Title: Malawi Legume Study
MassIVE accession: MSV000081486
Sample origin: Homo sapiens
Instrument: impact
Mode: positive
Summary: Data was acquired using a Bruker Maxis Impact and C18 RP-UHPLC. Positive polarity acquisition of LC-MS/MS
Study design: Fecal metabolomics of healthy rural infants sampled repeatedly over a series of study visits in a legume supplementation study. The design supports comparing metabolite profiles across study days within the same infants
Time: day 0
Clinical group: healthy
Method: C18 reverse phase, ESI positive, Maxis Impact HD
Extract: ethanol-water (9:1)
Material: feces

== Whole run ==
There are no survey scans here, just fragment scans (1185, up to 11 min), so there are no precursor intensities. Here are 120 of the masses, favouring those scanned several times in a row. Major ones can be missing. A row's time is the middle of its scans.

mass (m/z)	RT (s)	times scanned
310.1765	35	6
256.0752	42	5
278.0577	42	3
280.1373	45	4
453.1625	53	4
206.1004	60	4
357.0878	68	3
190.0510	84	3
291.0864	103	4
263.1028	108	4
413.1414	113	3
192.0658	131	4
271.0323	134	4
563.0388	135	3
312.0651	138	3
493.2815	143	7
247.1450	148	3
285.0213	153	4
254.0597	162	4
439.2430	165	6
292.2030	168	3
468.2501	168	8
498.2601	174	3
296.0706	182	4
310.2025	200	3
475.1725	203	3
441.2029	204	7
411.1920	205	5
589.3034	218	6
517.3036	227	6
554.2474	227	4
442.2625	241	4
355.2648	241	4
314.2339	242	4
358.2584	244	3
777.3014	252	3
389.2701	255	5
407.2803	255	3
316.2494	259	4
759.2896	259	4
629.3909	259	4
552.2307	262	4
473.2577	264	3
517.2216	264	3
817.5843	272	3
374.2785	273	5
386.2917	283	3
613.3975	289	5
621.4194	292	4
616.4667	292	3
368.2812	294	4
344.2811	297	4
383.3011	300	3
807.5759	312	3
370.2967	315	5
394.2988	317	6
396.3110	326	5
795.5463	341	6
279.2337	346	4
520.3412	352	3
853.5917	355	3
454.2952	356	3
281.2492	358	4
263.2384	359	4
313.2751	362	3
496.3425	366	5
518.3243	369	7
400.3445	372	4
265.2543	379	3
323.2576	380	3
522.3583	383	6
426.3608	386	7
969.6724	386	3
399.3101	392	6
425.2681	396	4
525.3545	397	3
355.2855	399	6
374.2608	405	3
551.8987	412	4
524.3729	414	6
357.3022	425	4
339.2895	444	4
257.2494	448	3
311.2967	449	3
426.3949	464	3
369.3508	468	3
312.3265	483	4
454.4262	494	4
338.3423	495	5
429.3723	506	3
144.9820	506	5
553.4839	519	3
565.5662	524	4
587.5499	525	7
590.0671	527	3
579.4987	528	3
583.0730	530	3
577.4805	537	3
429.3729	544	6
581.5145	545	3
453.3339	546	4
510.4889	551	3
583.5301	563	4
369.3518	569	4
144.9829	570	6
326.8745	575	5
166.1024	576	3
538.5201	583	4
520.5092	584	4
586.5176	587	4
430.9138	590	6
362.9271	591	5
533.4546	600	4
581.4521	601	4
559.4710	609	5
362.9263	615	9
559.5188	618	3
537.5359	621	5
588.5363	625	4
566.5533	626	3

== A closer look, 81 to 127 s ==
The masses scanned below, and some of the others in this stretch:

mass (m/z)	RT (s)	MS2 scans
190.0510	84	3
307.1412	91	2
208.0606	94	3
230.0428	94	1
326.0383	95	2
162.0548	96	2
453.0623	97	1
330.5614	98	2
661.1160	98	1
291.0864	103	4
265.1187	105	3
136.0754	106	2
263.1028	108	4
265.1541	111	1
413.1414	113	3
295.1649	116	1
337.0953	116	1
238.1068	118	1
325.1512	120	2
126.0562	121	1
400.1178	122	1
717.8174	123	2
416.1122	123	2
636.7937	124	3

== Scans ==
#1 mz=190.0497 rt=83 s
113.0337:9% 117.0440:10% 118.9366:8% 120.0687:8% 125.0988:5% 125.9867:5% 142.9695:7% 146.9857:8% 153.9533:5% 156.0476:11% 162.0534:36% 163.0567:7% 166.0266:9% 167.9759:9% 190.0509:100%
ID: Composition C10H8NO3+; not identified further. This scan alone may not settle the call.

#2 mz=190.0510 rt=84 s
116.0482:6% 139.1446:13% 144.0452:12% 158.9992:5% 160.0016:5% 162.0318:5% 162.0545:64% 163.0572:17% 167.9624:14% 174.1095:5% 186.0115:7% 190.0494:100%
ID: Likely Kynurenic acid, O=C(O)c1cc(=O)c2ccccc2[nH]1 (C10H7NO3, [M+H]+). This scan alone may not settle the call.
Fragment ions:
190.0494 = C10H8NO3+ precursor
162.0545 = C9H8NO2+ (loss of CO)
144.0452 = C9H6NO+ (loss of CH2O2)
Candidates for C10H7NO3 [M+H]+, with the chance of each:
0.71 Kynurenic acid, O=C(O)c1cc(=O)c2ccccc2[nH]1
0.04 8-hydroxy-2-quinolinecarboxylic acid, O=C(O)c1ccc2cccc(O)c2n1
0.25 other

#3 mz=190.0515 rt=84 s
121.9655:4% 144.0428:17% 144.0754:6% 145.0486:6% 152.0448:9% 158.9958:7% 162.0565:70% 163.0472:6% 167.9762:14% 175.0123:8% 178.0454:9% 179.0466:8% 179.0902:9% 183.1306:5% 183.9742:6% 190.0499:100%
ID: Composition C10H8NO3+; not identified further. This scan alone may not settle the call.

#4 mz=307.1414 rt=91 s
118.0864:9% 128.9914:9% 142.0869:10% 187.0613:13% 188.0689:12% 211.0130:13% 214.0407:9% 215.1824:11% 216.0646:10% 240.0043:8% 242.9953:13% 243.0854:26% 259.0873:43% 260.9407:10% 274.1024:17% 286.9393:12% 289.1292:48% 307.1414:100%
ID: Mass differences fit H2O to 289.1292. Low-mass fragments fit 118.0864 C5H12NO2+. No formula scored well. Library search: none.

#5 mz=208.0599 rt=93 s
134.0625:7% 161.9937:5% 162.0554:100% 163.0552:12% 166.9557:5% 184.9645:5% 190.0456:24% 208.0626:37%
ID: Ion C10H10NO4+, likely [M+H]+ of C10H9NO4; structure open. This scan alone may not settle the call.
Fragment ions:
208.0626 = C10H10NO4+ precursor
162.0554 = C9H8NO2+ (loss of CH2O2)
Candidates for C10H9NO4 [M+H]+, with the chance of each:
0.14 2-(6-hydroxy-2-oxo-1,3-dihydroindol-3-yl)acetic acid, O=C(O)CC1C(=O)Nc2cc(O)ccc21
0.05 2-(5-hydroxy-2-oxo-1,3-dihydroindol-3-yl)acetic acid, O=C(O)CC1C(=O)Nc2ccc(O)cc21 (in silico)
0.81 other

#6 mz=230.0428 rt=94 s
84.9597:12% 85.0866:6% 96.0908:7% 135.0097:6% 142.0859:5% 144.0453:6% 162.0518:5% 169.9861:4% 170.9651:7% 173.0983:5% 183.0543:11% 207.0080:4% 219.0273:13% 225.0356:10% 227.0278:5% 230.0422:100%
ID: Appears at about the same time as scan 5, and the two masses fit one molecule, C10H9NO4, as [M+H]+ there and [M+Na]+ here. So this ion is probably C10H9NNaO4+.

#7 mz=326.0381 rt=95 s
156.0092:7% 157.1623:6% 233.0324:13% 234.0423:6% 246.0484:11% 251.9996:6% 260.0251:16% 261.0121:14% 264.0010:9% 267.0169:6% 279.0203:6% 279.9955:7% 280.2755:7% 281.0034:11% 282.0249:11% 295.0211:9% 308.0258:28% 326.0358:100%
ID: Likely Urothion, CSc1c(C(O)CO)sc2nc3nc(N)[nH]c(=O)c3nc12 (C11H11N5O3S2, [M+H]+). This scan alone may not settle the call.
Fragment ions:
326.0358 = C11H12N5O3S2+ precursor
308.0258 = C11H10N5O2S2+ (loss of H2O)
279.9955 = C9H6N5O2S2+ (loss of C2H6O)
264.0010 = C9H6N5OS2+ (loss of C2H6O2)
261.0121 = C7H9N4O3S2+ (loss of C4H3N)
260.0251 = C10H6N5O2S+
251.9996 = C8H6N5OS2+ (loss of C3H6O2)
Candidates for C11H11N5O3S2 [M+H]+, with the chance of each:
0.78 Urothion, CSc1c(C(O)CO)sc2nc3nc(N)[nH]c(=O)c3nc12
0.22 other

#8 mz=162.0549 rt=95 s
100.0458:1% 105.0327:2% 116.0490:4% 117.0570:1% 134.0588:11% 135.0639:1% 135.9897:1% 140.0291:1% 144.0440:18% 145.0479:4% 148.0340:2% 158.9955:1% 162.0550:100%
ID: Ion C9H8NO2+, likely [M+H]+ of C9H7NO2; structure open. This scan alone may not settle the call.
Fragment ions:
162.0550 = C9H8NO2+ precursor
144.0440 = C9H6NO+ (loss of H2O)
116.0490 = C8H6N+ (loss of CH2O2)
105.0327 = C7H5O+ (loss of C2H3NO)
Candidates for C9H7NO2 [M+H]+, with the chance of each:
0.11 7-hydroxy-1H-quinolin-2-one, O=c1ccc2ccc(O)cc2[nH]1
0.09 1,7-dihydroquinoline-2,8-dione, O=C1CC=Cc2ccc(=O)[nH]c21
0.07 quinoline-2,6-diol, Oc1ccc2nc(O)ccc2c1
0.73 other

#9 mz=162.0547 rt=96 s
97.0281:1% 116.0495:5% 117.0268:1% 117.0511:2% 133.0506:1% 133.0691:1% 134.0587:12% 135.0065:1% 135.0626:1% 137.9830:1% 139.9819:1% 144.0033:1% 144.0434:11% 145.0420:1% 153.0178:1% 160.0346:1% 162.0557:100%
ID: Composition C9H8NO2+; not identified further. This scan alone may not settle the call.

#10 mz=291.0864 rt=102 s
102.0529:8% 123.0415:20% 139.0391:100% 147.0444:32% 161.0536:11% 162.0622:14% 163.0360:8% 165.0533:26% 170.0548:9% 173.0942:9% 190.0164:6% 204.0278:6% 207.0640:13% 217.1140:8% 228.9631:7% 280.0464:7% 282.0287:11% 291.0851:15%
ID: Tentatively epicatechin, Oc1cc(O)c2c(c1)OC(c1ccc(O)c(O)c1)C(O)C2 or a related isomer (C15H14O6, [M+H]+). Class: Flavonoids.
Fragment ions:
291.0851 = C15H15O6+ precursor
207.0640 = C11H11O4+ (loss of C4H4O2)
147.0444 = C9H7O2+ (loss of C6H8O4)
139.0391 = C7H7O3+ (loss of C8H8O3)
Candidates for C15H14O6 [M+H]+, with the chance of each:
0.26 epicatechin, Oc1cc(O)c2c(c1)OC(c1ccc(O)c(O)c1)C(O)C2
0.04 3`,4,4`,5,7-Pentahydroxyflavan, Oc1cc(O)c2c(c1)OC(c1ccc(O)c(O)c1)CC2O
0.03 2-(3,4-dihydroxyphenyl)-3,4-dihydro-2H-chromene-3,6,7-triol, Oc1ccc(C2Oc3cc(O)c(O)cc3CC2O)cc1O
0.67 other

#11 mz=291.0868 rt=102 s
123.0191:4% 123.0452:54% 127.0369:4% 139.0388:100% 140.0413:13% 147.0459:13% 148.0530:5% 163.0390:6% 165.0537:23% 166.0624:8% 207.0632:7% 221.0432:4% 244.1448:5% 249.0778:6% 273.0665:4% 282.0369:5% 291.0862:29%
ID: Likely epicatechin, Oc1cc(O)c2c(c1)OC(c1ccc(O)c(O)c1)C(O)C2 or a close isomer (C15H14O6, [M+H]+).
Fragment ions:
291.0862 = C15H15O6+ precursor
249.0778 = C13H13O5+ (loss of C2H2O)
221.0432 = C11H9O5+ (loss of C4H6O)
165.0537 = C9H9O3+ (loss of C6H6O3)
163.0390 = C9H7O3+ (loss of C6H8O3)
139.0388 = C7H7O3+ (loss of C8H8O3)
123.0452 = C7H7O2+ (loss of C8H8O4)
Candidates for C15H14O6 [M+H]+, with the chance of each:
0.49 epicatechin, Oc1cc(O)c2c(c1)OC(c1ccc(O)c(O)c1)C(O)C2
0.51 other

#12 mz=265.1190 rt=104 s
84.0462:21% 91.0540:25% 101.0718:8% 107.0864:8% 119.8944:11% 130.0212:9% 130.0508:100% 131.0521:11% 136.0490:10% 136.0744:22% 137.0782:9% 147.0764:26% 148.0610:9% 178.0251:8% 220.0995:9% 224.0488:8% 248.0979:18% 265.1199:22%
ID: Tentatively Phenylacetylglutamine, NC(=O)CCC(NC(=O)Cc1ccccc1)C(=O)O (C13H16N2O4, [M+H]+).
Fragment ions:
265.1199 = C13H17N2O4+ precursor
148.0610 = C5H10NO4+ (loss of C8H7N)
147.0764 = C5H11N2O3+ (loss of C8H6O)
130.0508 = C5H8NO3+ (loss of C8H9NO)
107.0864 = C8H11+ (loss of C5H6N2O4)
101.0718 = C4H9N2O+ (loss of C9H8O3)
91.0540 = C7H7+ (loss of C6H10N2O4)
Candidates for C13H16N2O4 [M+H]+, with the chance of each:
0.56 Phenylacetylglutamine, NC(=O)CCC(NC(=O)Cc1ccccc1)C(=O)O
0.44 other

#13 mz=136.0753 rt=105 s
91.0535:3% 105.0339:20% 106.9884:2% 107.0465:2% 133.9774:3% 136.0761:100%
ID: Ion formula probably C8H10NO+. Possibly formed in the source.
Fragment ions:
136.0761 = C8H10NO+ precursor
105.0339 = C7H5O+ (loss of CH5N)
91.0535 = C7H7+ (loss of CH3NO)

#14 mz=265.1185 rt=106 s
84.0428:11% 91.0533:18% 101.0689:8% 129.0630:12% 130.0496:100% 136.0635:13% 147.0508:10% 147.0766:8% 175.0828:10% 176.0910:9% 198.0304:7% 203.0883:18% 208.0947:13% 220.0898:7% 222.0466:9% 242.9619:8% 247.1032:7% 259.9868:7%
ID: Tentatively Phenylacetylglutamine, NC(=O)CCC(NC(=O)Cc1ccccc1)C(=O)O (C13H16N2O4, [M+H]+).
Fragment ions:
176.0910 = C7H14NO4+ (loss of C6H3N)
147.0766 = C5H11N2O3+ (loss of C8H6O)
130.0496 = C5H8NO3+ (loss of C8H9NO)
91.0533 = C7H7+ (loss of C6H10N2O4)
Candidates for C13H16N2O4 [M+H]+, with the chance of each:
0.56 Phenylacetylglutamine, NC(=O)CCC(NC(=O)Cc1ccccc1)C(=O)O
0.44 other

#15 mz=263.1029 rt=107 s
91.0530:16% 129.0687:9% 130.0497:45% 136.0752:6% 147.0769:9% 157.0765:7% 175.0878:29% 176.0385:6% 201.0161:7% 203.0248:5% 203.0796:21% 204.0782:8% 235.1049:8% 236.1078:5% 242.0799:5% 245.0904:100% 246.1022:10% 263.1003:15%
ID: Ion C13H15N2O4+, likely [M+H]+ of C13H14N2O4; structure open.

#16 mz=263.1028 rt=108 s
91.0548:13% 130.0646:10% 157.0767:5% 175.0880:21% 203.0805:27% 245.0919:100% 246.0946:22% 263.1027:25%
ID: Tentatively O=C(O)CC1NC(=O)C(Cc2ccccc2)NC1=O or a related isomer (C13H14N2O4, [M+H]+).
Fragment ions:
263.1027 = C13H15N2O4+ precursor
245.0919 = C13H13N2O3+ (loss of H2O)
203.0805 = C11H11N2O2+ (loss of C2H4O2)
175.0880 = C10H11N2O+ (loss of C3H4O3)
157.0767 = C10H9N2+ (loss of C3H6O4)
130.0646 = C9H8N+ (loss of C4H7NO4)
91.0548 = C7H7+ (loss of C6H8N2O4)

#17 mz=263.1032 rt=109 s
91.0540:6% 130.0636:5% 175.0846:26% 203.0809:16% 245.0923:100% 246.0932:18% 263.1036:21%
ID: Tentatively O=C(O)CC1NC(=O)C(Cc2ccccc2)NC1=O or a related isomer (C13H14N2O4, [M+H]+).
Fragment ions:
263.1036 = C13H15N2O4+ precursor
245.0923 = C13H13N2O3+ (loss of H2O)
203.0809 = C11H11N2O2+ (loss of C2H4O2)
91.0540 = C7H7+ (loss of C6H8N2O4)

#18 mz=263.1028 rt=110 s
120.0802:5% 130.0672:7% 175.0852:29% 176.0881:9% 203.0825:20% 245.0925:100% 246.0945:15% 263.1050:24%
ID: Tentatively O=C(O)CC1NC(=O)C(Cc2ccccc2)NC1=O or a related isomer (C13H14N2O4, [M+H]+).
Fragment ions:
263.1050 = C13H15N2O4+ precursor
245.0925 = C13H13N2O3+ (loss of H2O)
203.0825 = C11H11N2O2+ (loss of C2H4O2)
120.0802 = C8H10N+ (loss of C5H5NO4)

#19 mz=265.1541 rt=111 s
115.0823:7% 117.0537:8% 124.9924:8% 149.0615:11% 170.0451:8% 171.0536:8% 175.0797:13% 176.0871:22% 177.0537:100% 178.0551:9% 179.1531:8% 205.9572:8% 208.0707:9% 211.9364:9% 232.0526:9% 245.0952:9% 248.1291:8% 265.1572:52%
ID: Ion formula probably C14H21N2O3+.
Fragment ions:
265.1572 = C14H21N2O3+ precursor
248.1291 = C14H18NO3+ (loss of NH3)
177.0537 = C10H9O3+ (loss of C4H12N2)
117.0537 = C5H9O3+ (loss of C9H12N2)

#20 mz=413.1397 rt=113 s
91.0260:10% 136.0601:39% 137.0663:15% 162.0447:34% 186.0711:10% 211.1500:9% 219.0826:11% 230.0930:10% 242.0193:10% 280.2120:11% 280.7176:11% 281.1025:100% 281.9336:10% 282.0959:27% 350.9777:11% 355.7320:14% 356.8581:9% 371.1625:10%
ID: Likely N6-Threonylcarbamoyladenosine, CC(O)C(NC(=O)Nc1ncnc2c1ncn2C1OC(CO)C(O)C1O)C(=O)O or a close isomer (C15H20N6O8, [M+H]+).
Fragment ions:
230.0930 = C12H12N3O2+ (loss of C3H9N3O6)
136.0601 = C4H10NO4+
Candidates for C15H20N6O8 [M+H]+, with the chance of each:
0.45 N6-Threonylcarbamoyladenosine, CC(O)C(NC(=O)Nc1ncnc2c1ncn2C1OC(CO)C(O)C1O)C(=O)O
0.55 other

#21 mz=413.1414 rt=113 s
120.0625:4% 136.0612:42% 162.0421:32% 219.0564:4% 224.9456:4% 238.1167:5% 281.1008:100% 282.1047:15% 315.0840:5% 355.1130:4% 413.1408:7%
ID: Likely N6-Threonylcarbamoyladenosine, CC(O)C(NC(=O)Nc1ncnc2c1ncn2C1OC(CO)C(O)C1O)C(=O)O (C15H20N6O8, [M+H]+).
Fragment ions:
413.1408 = C15H21N6O8+ precursor
281.1008 = C10H13N6O4+ (loss of C5H8O4)
162.0421 = C6H4N5O+
Candidates for C15H20N6O8 [M+H]+, with the chance of each:
0.75 N6-Threonylcarbamoyladenosine, CC(O)C(NC(=O)Nc1ncnc2c1ncn2C1OC(CO)C(O)C1O)C(=O)O
0.05 CC(O)C(NC(=O)N(c1ncnc2nc[nH]c12)C1OC(CO)C(O)C1O)C(=O)O
0.03 CC(O)C(NC(=O)Nc1ncnc2nc[nH]c12)C(=O)OC1OC(CO)C(O)C1O
0.17 other

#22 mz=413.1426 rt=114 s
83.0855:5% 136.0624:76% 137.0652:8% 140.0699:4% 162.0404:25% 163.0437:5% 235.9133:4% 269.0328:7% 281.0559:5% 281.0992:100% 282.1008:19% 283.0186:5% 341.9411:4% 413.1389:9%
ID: Likely N6-Threonylcarbamoyladenosine, CC(O)C(NC(=O)Nc1ncnc2c1ncn2C1OC(CO)C(O)C1O)C(=O)O (C15H20N6O8, [M+H]+). Class: Purine nucleosides.
Fragment ions:
413.1389 = C15H21N6O8+ precursor
281.0992 = C10H13N6O4+ (loss of C5H8O4)
140.0699 = C7H10NO2+
136.0624 = C5H6N5+ protonated adenine
83.0855 = C6H11+
Candidates for C15H20N6O8 [M+H]+, with the chance of each:
0.79 N6-Threonylcarbamoyladenosine, CC(O)C(NC(=O)Nc1ncnc2c1ncn2C1OC(CO)C(O)C1O)C(=O)O
0.06 CC(O)C(NC(=O)N(c1ncnc2nc[nH]c12)C1OC(CO)C(O)C1O)C(=O)O
0.15 other

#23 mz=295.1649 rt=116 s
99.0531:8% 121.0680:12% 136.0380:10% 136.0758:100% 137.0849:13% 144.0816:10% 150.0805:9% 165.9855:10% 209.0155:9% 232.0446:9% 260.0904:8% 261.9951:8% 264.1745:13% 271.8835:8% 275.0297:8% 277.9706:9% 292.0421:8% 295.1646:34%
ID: Tentatively H-Tyr-Ile-OH, CCC(C)C(NC(=O)C(N)Cc1ccc(O)cc1)C(=O)O or a related isomer (C15H22N2O4, [M+H]+). Class: Carboxylic acids and derivatives.
Fragment ions:
295.1646 = C15H23N2O4+ precursor
144.0816 = C10H10N+ (loss of C5H13NO4)
136.0758 = C8H10NO+ (loss of C7H13NO3)

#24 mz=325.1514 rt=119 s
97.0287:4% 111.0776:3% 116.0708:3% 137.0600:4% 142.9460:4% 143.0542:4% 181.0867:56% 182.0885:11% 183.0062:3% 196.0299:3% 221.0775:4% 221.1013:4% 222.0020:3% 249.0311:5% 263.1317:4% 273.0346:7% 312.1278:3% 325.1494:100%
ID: Ion formula probably C14H21N4O5+. This scan alone may not settle the call.
Fragment ions:
325.1494 = C14H21N4O5+ precursor
181.0867 = C10H13O3+ (loss of C4H8N4O2)
137.0600 = C8H9O2+ (loss of C6H12N4O3)
116.0708 = C5H10NO2+
97.0287 = C5H5O2+

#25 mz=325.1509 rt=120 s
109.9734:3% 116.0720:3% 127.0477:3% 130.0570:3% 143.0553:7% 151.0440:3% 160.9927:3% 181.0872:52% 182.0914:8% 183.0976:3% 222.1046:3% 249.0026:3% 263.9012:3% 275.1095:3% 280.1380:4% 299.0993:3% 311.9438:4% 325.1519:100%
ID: Ion formula probably C14H21N4O5+. This scan alone may not settle the call.
Fragment ions:
181.0872 = C10H13O3+ (loss of C4H8N4O2)
116.0720 = C5H10NO2+

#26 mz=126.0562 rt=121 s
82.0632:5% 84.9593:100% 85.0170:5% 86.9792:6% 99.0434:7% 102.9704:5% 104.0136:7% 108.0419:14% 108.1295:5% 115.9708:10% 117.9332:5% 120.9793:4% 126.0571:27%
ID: Ion formula probably C6H8NO2+. This scan alone may not settle the call. Much of the strong signal is not assigned to this ion.

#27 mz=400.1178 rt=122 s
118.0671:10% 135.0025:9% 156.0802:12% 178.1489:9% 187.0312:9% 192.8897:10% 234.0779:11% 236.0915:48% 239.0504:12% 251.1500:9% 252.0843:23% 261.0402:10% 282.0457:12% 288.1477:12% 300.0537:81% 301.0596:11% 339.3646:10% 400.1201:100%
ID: No formula scored well. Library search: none.

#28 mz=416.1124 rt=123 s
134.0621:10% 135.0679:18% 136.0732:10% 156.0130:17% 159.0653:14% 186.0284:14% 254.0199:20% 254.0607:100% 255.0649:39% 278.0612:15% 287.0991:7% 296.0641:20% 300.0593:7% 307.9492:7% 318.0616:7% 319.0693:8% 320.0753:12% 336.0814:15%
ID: Likely Cc1cc(NS(=O)(=O)c2ccc(NC3OC(CO)C(O)C(O)C3O)cc2)no1 (C16H21N3O8S, [M+H]+). Class: Benzene and substituted derivatives.
Fragment ions:
336.0814 = C14H14N3O7+
320.0753 = C15H14NO7+
318.0616 = C15H12NO7+
254.0607 = C10H12N3O3S+ (loss of C6H10O5)
159.0653 = C7H11O4+
156.0130 = C2H6NO7+
Candidates for C16H21N3O8S [M+H]+, with the chance of each:
0.73 Cc1cc(NS(=O)(=O)c2ccc(NC3OC(CO)C(O)C(O)C3O)cc2)no1
0.27 other

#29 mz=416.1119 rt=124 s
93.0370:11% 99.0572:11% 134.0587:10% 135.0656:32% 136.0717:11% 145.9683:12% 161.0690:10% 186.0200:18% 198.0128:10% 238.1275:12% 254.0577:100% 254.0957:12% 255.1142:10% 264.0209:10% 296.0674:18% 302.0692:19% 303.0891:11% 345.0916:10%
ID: Likely Cc1cc(NS(=O)(=O)c2ccc(NC3OC(CO)C(O)C(O)C3O)cc2)no1 (C16H21N3O8S, [M+H]+). Class: Benzene and substituted derivatives.
Fragment ions:
303.0891 = C13H19O6S+ (loss of C3H3N3O2)
302.0692 = C12H16NO6S+ (loss of C4H6N2O2)
296.0674 = C15H10N3O4+
255.1142 = C15H15N2O2+
254.0957 = C11H16N3O2S+ (loss of C5H6O6)
135.0656 = C5H11O4+
93.0370 = C3H9OS+
Candidates for C16H21N3O8S [M+H]+, with the chance of each:
0.73 Cc1cc(NS(=O)(=O)c2ccc(NC3OC(CO)C(O)C(O)C3O)cc2)no1
0.27 other

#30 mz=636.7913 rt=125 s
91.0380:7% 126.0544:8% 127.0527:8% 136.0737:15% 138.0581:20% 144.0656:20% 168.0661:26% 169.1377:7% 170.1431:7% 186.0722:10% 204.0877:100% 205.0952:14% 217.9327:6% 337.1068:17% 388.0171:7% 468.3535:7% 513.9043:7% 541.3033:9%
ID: Low-mass fragments fit 144.0656 C6H10NO3+, 91.0380 C3H7O3+. No formula scored well. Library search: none.

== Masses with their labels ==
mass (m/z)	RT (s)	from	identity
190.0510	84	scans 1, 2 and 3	likely Kynurenic acid, C10H7NO3 [M+H]+
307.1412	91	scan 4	unassigned
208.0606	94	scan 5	probably C10H9NO4 [M+H]+
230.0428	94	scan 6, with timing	probably [M+Na]+ of the molecule that gives 208.0606 (C10H9NO4)
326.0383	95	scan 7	likely Urothion, C11H11N5O3S2 [M+H]+
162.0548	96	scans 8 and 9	probably C9H7NO2 [M+H]+
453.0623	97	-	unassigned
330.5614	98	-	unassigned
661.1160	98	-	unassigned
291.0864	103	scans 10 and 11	likely epicatechin or an isomer, C15H14O6 [M+H]+
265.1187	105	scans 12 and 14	tentatively Phenylacetylglutamine, C13H16N2O4 [M+H]+
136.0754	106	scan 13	tentatively C8H10NO+
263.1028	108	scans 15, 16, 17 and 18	tentatively O=C(O)CC1NC(=O)C(Cc2ccccc2)NC1=O or an isomer, C13H14N2O4 [M+H]+
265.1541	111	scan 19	tentatively C14H21N2O3+
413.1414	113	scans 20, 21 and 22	likely N6-Threonylcarbamoyladenosine or an isomer, C15H20N6O8 [M+H]+
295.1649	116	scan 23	tentatively H-Tyr-Ile-OH or an isomer, C15H22N2O4 [M+H]+
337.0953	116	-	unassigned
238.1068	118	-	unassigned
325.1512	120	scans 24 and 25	tentatively C14H21N4O5+
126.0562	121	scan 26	tentatively C6H8NO2+ (the spectrum may be mixed)
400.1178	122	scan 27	unassigned
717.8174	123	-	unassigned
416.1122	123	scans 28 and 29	likely Cc1cc(NS(=O)(=O)c2ccc(NC3OC(CO)C(O)C(O)C3O)cc2)no1, C16H21N3O8S [M+H]+
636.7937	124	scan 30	unassigned

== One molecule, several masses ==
- At 94 s, 2 masses probably come from one molecule, C10H9NO4: 208.0606 [M+H]+ and 230.0428 [M+Na]+.